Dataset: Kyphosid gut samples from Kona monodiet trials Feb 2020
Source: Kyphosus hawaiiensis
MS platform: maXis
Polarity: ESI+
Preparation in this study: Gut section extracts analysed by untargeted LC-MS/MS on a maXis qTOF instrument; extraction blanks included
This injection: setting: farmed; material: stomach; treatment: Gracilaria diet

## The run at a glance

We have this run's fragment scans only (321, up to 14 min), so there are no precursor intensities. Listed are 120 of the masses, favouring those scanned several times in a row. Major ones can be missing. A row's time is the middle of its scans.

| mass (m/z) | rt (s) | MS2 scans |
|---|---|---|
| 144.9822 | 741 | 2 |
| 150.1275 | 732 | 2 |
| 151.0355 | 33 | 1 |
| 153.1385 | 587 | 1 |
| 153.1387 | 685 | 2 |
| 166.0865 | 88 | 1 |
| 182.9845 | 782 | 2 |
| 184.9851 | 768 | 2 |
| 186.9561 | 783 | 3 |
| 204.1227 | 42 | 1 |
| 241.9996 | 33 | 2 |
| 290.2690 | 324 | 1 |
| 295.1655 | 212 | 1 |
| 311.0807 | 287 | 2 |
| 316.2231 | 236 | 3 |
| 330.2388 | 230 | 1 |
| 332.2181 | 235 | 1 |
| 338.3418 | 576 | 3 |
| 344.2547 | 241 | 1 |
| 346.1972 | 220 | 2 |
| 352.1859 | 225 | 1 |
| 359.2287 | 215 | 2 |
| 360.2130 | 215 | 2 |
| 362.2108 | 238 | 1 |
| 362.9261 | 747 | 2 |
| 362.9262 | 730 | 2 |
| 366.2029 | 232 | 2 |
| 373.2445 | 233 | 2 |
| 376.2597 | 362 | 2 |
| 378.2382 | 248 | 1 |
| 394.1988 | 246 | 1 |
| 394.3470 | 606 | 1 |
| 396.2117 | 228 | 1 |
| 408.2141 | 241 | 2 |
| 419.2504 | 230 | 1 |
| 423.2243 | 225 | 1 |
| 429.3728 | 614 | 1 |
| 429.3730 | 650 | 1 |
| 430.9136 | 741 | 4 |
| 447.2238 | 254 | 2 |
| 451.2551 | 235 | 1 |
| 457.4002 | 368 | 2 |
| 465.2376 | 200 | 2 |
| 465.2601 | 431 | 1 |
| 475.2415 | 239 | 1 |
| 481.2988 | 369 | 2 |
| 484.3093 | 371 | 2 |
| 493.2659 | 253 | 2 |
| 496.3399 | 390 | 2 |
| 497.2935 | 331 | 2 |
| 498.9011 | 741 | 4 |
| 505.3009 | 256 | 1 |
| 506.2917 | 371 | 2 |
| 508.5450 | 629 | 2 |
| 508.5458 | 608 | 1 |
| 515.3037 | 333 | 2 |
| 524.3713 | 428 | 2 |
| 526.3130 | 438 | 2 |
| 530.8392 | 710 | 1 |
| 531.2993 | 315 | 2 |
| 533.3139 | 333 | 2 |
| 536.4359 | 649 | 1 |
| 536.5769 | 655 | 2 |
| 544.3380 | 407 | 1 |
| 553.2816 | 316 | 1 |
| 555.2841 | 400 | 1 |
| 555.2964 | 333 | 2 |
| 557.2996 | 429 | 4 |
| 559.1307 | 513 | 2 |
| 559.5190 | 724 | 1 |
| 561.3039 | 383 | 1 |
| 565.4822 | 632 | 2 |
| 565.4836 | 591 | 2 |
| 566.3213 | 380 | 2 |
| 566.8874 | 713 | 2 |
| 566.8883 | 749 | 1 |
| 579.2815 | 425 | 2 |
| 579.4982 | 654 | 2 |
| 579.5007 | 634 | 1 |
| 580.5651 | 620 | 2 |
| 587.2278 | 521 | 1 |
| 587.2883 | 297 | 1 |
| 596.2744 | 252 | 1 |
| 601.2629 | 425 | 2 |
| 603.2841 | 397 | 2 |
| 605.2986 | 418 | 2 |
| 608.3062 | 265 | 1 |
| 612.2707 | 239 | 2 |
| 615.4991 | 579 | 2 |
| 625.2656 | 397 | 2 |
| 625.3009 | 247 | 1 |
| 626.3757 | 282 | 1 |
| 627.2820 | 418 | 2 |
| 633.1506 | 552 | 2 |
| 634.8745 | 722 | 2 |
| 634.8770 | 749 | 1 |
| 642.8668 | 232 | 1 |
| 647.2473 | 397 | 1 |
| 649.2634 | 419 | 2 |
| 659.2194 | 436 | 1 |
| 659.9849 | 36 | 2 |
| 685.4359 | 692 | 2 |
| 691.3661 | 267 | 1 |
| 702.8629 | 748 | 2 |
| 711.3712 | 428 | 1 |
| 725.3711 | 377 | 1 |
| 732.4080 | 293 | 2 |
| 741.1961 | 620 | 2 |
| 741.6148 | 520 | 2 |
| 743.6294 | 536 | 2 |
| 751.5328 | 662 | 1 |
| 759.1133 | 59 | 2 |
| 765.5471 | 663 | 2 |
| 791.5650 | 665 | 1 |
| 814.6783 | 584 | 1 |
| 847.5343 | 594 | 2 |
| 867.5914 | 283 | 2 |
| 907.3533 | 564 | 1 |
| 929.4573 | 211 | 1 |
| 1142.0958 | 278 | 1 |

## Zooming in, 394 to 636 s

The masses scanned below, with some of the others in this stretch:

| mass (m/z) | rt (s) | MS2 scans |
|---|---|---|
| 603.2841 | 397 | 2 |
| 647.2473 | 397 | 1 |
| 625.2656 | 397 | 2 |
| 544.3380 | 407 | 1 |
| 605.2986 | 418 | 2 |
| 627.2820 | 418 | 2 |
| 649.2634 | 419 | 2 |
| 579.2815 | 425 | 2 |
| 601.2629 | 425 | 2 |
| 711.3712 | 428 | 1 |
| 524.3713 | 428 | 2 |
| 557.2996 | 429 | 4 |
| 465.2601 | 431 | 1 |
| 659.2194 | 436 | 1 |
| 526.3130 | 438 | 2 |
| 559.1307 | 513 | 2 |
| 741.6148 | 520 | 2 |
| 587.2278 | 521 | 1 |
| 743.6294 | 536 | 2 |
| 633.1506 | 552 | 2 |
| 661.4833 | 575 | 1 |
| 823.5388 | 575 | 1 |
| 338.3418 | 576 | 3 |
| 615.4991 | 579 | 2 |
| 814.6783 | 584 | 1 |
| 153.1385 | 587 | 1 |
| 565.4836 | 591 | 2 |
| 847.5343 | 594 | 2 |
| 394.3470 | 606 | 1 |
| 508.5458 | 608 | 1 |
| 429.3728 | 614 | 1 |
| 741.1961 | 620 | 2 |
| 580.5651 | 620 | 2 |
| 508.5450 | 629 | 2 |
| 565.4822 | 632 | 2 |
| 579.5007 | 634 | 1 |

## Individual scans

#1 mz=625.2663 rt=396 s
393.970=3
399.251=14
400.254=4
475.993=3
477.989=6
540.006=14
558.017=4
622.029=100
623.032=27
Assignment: Tentative composition C29H46NaO11S+. This ion alone may not settle the call. Some main peaks are unassigned, so the spectrum may be mixed.

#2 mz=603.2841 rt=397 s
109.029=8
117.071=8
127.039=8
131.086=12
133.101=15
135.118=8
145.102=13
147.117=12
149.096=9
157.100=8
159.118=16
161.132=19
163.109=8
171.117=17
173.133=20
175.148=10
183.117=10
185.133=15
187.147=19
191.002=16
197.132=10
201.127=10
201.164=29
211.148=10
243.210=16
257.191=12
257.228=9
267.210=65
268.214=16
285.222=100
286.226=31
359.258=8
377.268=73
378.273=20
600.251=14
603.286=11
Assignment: Tentatively the lipid SQMG 20:5 (C29H46O11S, [M+H]+).
Peaks:
603.286 C29H47O11S+ (precursor)
377.268 C23H37O4+
359.258 C23H35O3+
285.222 C20H29O+
267.210 C20H27+
257.191 C18H25O+
243.210 C18H27+
211.148 C16H19+
201.164 C15H21+
201.127 C14H17O+
197.132 C15H17+
191.002 C6H7O5S+
187.147 C14H19+
185.133 C14H17+
183.117 C14H15+
175.148 C13H19+
173.133 C13H17+
171.117 C13H15+
161.132 C12H17+
159.118 C12H15+
149.096 C10H13O+
147.117 C11H15+
145.102 C11H13+
133.101 C10H13+
131.086 C10H11+
127.039 C6H7O3+
109.029 C6H5O2+

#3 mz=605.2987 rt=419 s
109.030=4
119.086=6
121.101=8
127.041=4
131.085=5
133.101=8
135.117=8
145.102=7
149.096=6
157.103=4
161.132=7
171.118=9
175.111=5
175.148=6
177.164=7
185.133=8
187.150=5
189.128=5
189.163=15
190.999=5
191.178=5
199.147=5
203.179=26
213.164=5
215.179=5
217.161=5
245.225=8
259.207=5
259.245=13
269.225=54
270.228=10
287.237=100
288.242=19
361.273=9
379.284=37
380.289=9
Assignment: By mass alone: 161.132 C12H17+, 149.096 C10H13O+, 135.117 C10H15+, 133.101 C10H13+, 121.101 C9H13+.

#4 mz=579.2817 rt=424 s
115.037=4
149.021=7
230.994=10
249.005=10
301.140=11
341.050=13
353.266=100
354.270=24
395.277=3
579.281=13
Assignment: Likely the lipid SQMG 16:0 (C25H48O11S, [M+Na]+).
Peaks:
579.281 C25H48NaO11S+ (precursor)
353.266 C19H38NaO4+
249.005 C6H10NaO7S+
230.994 C6H8NaO6S+

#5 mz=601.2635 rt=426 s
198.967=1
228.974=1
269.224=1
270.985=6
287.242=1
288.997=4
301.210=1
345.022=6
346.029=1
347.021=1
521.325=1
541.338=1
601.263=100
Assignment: Comes out with scan 4, and the two masses fit one molecule, C25H48O11S, as [M+Na]+ there and [M+2Na-H]+ here. Without that clue: Tentative composition C30H42NaO11+. This scan alone may not settle the call.
Peaks:
601.263 C30H42NaO11+ (precursor)
346.029 C14H11NaO9+•
345.022 C14H10NaO9+

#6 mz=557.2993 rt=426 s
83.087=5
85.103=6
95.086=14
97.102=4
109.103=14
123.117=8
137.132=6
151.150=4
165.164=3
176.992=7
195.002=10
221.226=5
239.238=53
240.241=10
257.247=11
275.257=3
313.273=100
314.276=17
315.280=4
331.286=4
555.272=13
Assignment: Appears at about the same time as scan 4, and together they fit one molecule, C25H48O11S, as [M+Na]+ there and [M+H]+ here. Tentatively the lipid SQMG 16:0 (C25H48O11S, [M+H]+).
Peaks:
313.273 C19H37O3+
257.247 C16H33O2+
239.238 C16H31O+
221.226 C16H29+
137.132 C10H17+
123.117 C9H15+
95.086 C7H11+

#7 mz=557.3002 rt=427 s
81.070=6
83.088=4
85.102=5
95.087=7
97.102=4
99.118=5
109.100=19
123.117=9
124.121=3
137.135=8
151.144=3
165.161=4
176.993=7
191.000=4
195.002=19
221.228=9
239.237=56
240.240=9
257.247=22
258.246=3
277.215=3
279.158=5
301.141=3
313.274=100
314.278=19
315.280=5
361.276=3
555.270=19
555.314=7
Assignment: Appears at about the same time as scan 4, and the two masses fit one molecule, C25H48O11S, as [M+Na]+ there and [M+H]+ here. From this scan alone: Tentative composition C27H51KO7P+. This ion alone may not settle the call.
Peaks:
313.274 C19H37O3+
257.247 C16H33O2+
239.237 C16H31O+
123.117 C9H15+
109.100 C8H13+
85.102 C6H13+
81.070 C6H9+

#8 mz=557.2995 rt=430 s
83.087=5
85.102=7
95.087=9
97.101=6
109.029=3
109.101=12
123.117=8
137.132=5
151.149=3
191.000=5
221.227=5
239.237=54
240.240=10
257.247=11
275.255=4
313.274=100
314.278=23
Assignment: Appears at about the same time as scan 4, and together they fit one molecule, C25H48O11S, as [M+Na]+ there and [M+H]+ here. Tentatively the lipid SQMG 16:0 (C25H48O11S, [M+H]+).
Peaks:
313.274 C19H37O3+
257.247 C16H33O2+
239.237 C16H31O+
221.227 C16H29+
191.000 C6H7O5S+
137.132 C10H17+
123.117 C9H15+
109.101 C8H13+
97.101 C7H13+
85.102 C6H13+

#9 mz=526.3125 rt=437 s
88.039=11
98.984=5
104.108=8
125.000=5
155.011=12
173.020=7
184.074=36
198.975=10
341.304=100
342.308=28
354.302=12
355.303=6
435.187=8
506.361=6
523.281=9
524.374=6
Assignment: Likely the lipid LPS 18:0 (C24H48NO9P, [M+H]+). This scan alone may not settle the call.
Peaks:
341.304 C21H41O3+ loss of C3H8NO6P
155.011 C3H8O5P+
125.000 C2H6O4P+
104.108 C5H14NO+
98.984 H4O4P+
88.039 C3H6NO2+

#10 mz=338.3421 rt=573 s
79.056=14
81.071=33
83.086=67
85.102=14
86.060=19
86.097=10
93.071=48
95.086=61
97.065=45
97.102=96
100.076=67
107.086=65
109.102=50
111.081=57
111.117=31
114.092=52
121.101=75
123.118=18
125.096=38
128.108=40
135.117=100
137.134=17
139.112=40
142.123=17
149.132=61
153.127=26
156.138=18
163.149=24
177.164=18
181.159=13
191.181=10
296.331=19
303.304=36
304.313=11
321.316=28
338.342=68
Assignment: Tentatively the lipid FA 22:1 amide (C22H43NO, [M+H]+).
Peaks:
338.342 C22H44NO+ (precursor)
321.316 C22H41O+ loss of NH3
303.304 C22H39+ loss of H2O + NH3
296.331 C20H42N+ loss of C2H2O
181.159 C12H21O+ loss of C10H23N
177.164 C13H21+
163.149 C12H19+
156.138 C9H18NO+ loss of C13H26
153.127 C10H17O+ loss of C12H27N
149.132 C11H17+
142.123 C8H16NO+ loss of C14H28
139.112 C9H15O+ loss of C13H29N
135.117 C10H15+
128.108 C7H14NO+
125.096 C8H13O+
123.118 C9H15+
121.101 C9H13+
114.092 C6H12NO+
111.117 C8H15+
111.081 C7H11O+
109.102 C8H13+
107.086 C8H11+
100.076 C5H10NO+
97.102 C7H13+
97.065 C6H9O+
95.086 C7H11+
86.060 C4H8NO+
83.086 C6H11+

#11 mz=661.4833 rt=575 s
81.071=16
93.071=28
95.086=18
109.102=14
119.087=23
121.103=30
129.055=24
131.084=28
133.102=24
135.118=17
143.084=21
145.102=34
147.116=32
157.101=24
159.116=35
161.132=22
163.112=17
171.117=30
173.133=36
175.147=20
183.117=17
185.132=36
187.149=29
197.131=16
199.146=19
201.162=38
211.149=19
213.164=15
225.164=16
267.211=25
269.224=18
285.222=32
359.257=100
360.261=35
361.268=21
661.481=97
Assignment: Tentative composition C43H65O5+.
Peaks:
661.481 C43H65O5+ (precursor)
359.257 C23H35O3+
285.222 C20H29O+
267.211 C20H27+
225.164 C17H21+
213.164 C16H21+
211.149 C16H19+
187.149 C14H19+
185.132 C14H17+
183.117 C14H15+
173.133 C13H17+
171.117 C13H15+
163.112 C11H15O+
161.132 C12H17+
159.116 C12H15+
157.101 C12H13+
147.116 C11H15+
145.102 C11H13+
133.102 C10H13+
129.055 C6H9O3+
109.102 C8H13+
95.086 C7H11+
93.071 C7H9+

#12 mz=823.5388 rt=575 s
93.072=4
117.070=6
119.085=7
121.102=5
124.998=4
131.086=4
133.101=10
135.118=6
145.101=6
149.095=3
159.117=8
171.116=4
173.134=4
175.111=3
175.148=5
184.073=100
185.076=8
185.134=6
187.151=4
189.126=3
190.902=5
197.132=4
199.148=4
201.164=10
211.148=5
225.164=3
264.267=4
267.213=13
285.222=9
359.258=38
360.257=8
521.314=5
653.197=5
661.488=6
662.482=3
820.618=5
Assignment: By mass alone: 159.117 C12H15+, 145.101 C11H13+, 133.101 C10H13+, 117.070 C9H9+.

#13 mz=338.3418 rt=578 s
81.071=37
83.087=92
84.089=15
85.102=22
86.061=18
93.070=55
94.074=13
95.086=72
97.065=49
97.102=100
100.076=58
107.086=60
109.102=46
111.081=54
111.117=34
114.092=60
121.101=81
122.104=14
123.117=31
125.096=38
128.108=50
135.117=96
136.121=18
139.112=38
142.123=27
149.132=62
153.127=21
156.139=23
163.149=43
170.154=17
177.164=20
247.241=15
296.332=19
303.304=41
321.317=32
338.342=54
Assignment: Ion formula C22H44NO+; adduct and structure open. Class: Fatty Acyls.
Peaks:
338.342 C22H44NO+ (precursor)
303.304 C22H39+ loss of H2O + NH3
177.164 C13H21+
170.154 C10H20NO+ loss of C12H24
156.139 C9H18NO+ loss of C13H26
153.127 C10H17O+ loss of C12H27N
149.132 C11H17+
142.123 C8H16NO+ loss of C14H28
139.112 C9H15O+ loss of C13H29N
135.117 C10H15+
125.096 C8H13O+
123.117 C9H15+
121.101 C9H13+
114.092 C6H12NO+
111.117 C8H15+
111.081 C7H11O+
109.102 C8H13+
107.086 C8H11+
100.076 C5H10NO+
97.065 C6H9O+
95.086 C7H11+
93.070 C7H9+
85.102 C6H13+

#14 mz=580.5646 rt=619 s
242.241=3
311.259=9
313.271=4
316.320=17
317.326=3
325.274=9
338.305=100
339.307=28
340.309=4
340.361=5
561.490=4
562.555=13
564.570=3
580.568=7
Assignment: C37H74NO3+; most likely C37H73NO3 as [M+H]+. No structure assigned.
Peaks:
580.568 C37H74NO3+ (precursor)
562.555 C37H72NO2+ loss of H2O
338.305 C21H40NO2+
325.274 C20H37O3+
316.320 C19H42NO2+
311.259 C19H35O3+

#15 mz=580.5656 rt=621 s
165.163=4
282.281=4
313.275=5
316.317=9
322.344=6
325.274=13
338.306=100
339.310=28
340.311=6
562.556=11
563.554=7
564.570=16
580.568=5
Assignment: C37H74NO3+; most likely C37H73NO3 as [M+H]+. No structure assigned.
Peaks:
580.568 C37H74NO3+ (precursor)
562.556 C37H72NO2+ loss of H2O
338.306 C21H40NO2+
325.274 C20H37O3+

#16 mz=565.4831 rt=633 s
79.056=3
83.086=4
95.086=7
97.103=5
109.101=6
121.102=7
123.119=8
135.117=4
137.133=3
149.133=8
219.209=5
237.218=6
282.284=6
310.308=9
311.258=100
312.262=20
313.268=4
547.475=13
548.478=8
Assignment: Ranked ion formulas (unconfirmed): C35H65O5+, score 0.90. The first would be C35H64O5 as [M+H]+. Under C35H65O5+: assigned product ions: 311.258 C19H35O3+, 149.133 C11H17+, 109.101 C8H13+, 95.086 C7H11+.

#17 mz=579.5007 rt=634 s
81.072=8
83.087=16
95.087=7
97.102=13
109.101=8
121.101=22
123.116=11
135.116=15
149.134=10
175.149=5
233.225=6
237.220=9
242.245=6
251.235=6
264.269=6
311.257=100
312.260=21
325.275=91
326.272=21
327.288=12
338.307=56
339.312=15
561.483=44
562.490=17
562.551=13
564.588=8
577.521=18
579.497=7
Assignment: By mass alone: 135.116 C10H15+, 121.101 C9H13+, 109.101 C8H13+.

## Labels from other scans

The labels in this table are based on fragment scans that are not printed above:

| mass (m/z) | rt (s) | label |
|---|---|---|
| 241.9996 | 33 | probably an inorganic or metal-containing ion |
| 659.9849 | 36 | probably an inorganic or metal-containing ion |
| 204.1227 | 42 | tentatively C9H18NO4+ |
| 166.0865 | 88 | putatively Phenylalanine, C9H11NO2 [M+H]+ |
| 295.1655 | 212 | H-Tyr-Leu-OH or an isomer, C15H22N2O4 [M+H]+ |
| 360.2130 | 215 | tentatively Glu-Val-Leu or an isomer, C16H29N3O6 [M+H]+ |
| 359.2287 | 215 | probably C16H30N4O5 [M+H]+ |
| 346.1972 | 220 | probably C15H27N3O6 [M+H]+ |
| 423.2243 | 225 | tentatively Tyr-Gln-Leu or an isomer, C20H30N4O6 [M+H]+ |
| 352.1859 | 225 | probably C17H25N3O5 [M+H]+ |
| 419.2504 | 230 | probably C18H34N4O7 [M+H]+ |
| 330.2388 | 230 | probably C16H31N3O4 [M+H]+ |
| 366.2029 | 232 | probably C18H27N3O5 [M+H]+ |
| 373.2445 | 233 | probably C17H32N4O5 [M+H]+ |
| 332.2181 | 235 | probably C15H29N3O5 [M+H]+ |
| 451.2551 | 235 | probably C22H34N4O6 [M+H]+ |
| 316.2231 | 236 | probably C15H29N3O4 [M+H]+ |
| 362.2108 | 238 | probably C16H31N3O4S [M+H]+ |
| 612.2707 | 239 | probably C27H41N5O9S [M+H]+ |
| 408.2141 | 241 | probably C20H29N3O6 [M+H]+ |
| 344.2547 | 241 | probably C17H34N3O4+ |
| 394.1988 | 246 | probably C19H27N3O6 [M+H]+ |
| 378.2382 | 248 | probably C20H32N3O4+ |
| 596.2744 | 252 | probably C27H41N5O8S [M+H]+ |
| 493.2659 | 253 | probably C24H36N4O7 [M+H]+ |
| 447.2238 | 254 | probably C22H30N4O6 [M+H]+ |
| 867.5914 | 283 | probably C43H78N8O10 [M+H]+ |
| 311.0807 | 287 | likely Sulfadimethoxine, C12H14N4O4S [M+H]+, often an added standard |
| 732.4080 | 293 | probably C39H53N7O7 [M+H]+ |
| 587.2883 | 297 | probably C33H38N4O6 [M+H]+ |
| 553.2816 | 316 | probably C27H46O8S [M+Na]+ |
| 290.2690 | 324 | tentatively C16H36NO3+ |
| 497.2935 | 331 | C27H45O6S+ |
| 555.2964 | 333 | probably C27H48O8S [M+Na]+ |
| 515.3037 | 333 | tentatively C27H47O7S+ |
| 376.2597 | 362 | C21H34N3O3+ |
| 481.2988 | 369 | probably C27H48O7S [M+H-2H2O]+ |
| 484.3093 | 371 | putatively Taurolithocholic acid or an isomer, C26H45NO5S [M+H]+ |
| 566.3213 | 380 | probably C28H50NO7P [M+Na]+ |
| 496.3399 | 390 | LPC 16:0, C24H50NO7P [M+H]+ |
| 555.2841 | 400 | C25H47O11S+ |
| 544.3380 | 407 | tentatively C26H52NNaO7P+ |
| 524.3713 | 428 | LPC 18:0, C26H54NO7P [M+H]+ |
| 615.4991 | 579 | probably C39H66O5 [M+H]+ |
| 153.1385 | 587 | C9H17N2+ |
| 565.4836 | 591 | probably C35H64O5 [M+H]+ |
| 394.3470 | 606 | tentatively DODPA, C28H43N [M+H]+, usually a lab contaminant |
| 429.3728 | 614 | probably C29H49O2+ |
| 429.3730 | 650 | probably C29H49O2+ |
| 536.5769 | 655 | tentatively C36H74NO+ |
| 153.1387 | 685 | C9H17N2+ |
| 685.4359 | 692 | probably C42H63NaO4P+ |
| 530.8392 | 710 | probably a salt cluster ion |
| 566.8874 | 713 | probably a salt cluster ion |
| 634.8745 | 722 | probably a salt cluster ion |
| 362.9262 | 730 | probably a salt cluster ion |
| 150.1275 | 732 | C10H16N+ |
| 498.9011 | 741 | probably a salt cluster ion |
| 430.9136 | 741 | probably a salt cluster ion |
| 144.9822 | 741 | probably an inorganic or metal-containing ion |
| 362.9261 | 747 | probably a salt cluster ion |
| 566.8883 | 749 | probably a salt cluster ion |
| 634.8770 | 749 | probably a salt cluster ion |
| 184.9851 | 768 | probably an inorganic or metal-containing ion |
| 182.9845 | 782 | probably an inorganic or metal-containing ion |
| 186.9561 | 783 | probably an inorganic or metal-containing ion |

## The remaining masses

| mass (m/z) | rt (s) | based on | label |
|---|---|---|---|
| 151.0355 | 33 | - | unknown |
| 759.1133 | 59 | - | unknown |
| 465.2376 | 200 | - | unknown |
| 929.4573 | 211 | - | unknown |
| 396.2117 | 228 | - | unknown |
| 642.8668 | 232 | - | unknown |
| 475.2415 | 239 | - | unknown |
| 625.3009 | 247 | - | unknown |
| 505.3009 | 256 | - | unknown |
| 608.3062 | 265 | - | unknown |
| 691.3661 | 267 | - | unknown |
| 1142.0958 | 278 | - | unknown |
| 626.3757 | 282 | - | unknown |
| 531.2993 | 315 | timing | probably [M+H]+ of the molecule that gives 553.2816 (C27H46O8S) |
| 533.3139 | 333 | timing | probably [M+H]+ of the molecule that gives 555.2964 (C27H48O8S) |
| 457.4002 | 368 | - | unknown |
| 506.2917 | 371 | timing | probably [M+Na]+ of the molecule that gives 484.3093 (putatively Taurolithocholic acid or an isomer) |
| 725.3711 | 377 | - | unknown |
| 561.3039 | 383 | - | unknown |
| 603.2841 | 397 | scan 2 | tentatively SQMG 20:5, C29H46O11S [M+H]+ |
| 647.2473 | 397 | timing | probably [M+2Na-H]+ of the molecule that gives 603.2841 (tentatively SQMG 20:5) |
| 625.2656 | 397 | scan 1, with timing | probably [M+Na]+ of the molecule that gives 603.2841 (tentatively SQMG 20:5) |
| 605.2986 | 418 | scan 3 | unknown |
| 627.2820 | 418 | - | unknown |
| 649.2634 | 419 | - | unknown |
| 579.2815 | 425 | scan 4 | likely SQMG 16:0, C25H48O11S [M+Na]+ |
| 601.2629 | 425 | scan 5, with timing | tentatively C30H42NaO11+, though it may just be [M+2Na-H]+ of the molecule that gives 579.2815 (likely SQMG 16:0) |
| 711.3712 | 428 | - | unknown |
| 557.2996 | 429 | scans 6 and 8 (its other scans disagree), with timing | probably [M+H]+ of the molecule that gives 579.2815 (likely SQMG 16:0) |
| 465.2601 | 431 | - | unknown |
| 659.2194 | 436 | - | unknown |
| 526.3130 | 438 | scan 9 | likely LPS 18:0, C24H48NO9P [M+H]+ |
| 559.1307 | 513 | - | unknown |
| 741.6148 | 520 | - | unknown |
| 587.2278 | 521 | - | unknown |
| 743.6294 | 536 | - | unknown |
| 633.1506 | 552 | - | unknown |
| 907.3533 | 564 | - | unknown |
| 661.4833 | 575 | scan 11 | tentatively C43H65O5+ |
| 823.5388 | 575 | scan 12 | unknown |
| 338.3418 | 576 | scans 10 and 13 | tentatively FA 22:1 amide, C22H43NO [M+H]+, usually a lab contaminant |
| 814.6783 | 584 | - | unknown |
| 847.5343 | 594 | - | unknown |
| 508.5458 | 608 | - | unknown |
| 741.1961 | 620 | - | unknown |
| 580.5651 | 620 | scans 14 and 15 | probably C37H73NO3 [M+H]+ |
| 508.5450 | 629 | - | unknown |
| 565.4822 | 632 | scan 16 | unknown |
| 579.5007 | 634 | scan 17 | unknown |
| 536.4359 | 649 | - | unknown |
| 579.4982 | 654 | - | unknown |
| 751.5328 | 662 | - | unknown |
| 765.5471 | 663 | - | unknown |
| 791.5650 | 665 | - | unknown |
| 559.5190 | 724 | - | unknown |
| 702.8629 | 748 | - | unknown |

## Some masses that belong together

- At 316 s, 2 masses probably come from one molecule, C27H46O8S: 553.2816 [M+Na]+ and 531.2993 [M+H]+.
- At 333 s, 2 masses probably come from one molecule, C27H48O8S: 555.2964 [M+Na]+ and 533.3139 [M+H]+.
- At 371 s, 2 masses probably come from one molecule, putatively Taurolithocholic acid or an isomer (C26H45NO5S): 484.3093 [M+H]+ and 506.2917 [M+Na]+.
- At 397 s, 3 masses probably come from one molecule, tentatively SQMG 20:5 (C29H46O11S): 603.2841 [M+H]+, 625.2656 [M+Na]+ and 647.2473 [M+2Na-H]+.
- At 425 s, 2 masses probably come from one molecule, likely SQMG 16:0 (C25H48O11S): 579.2815 [M+Na]+ and 557.2996 [M+H]+.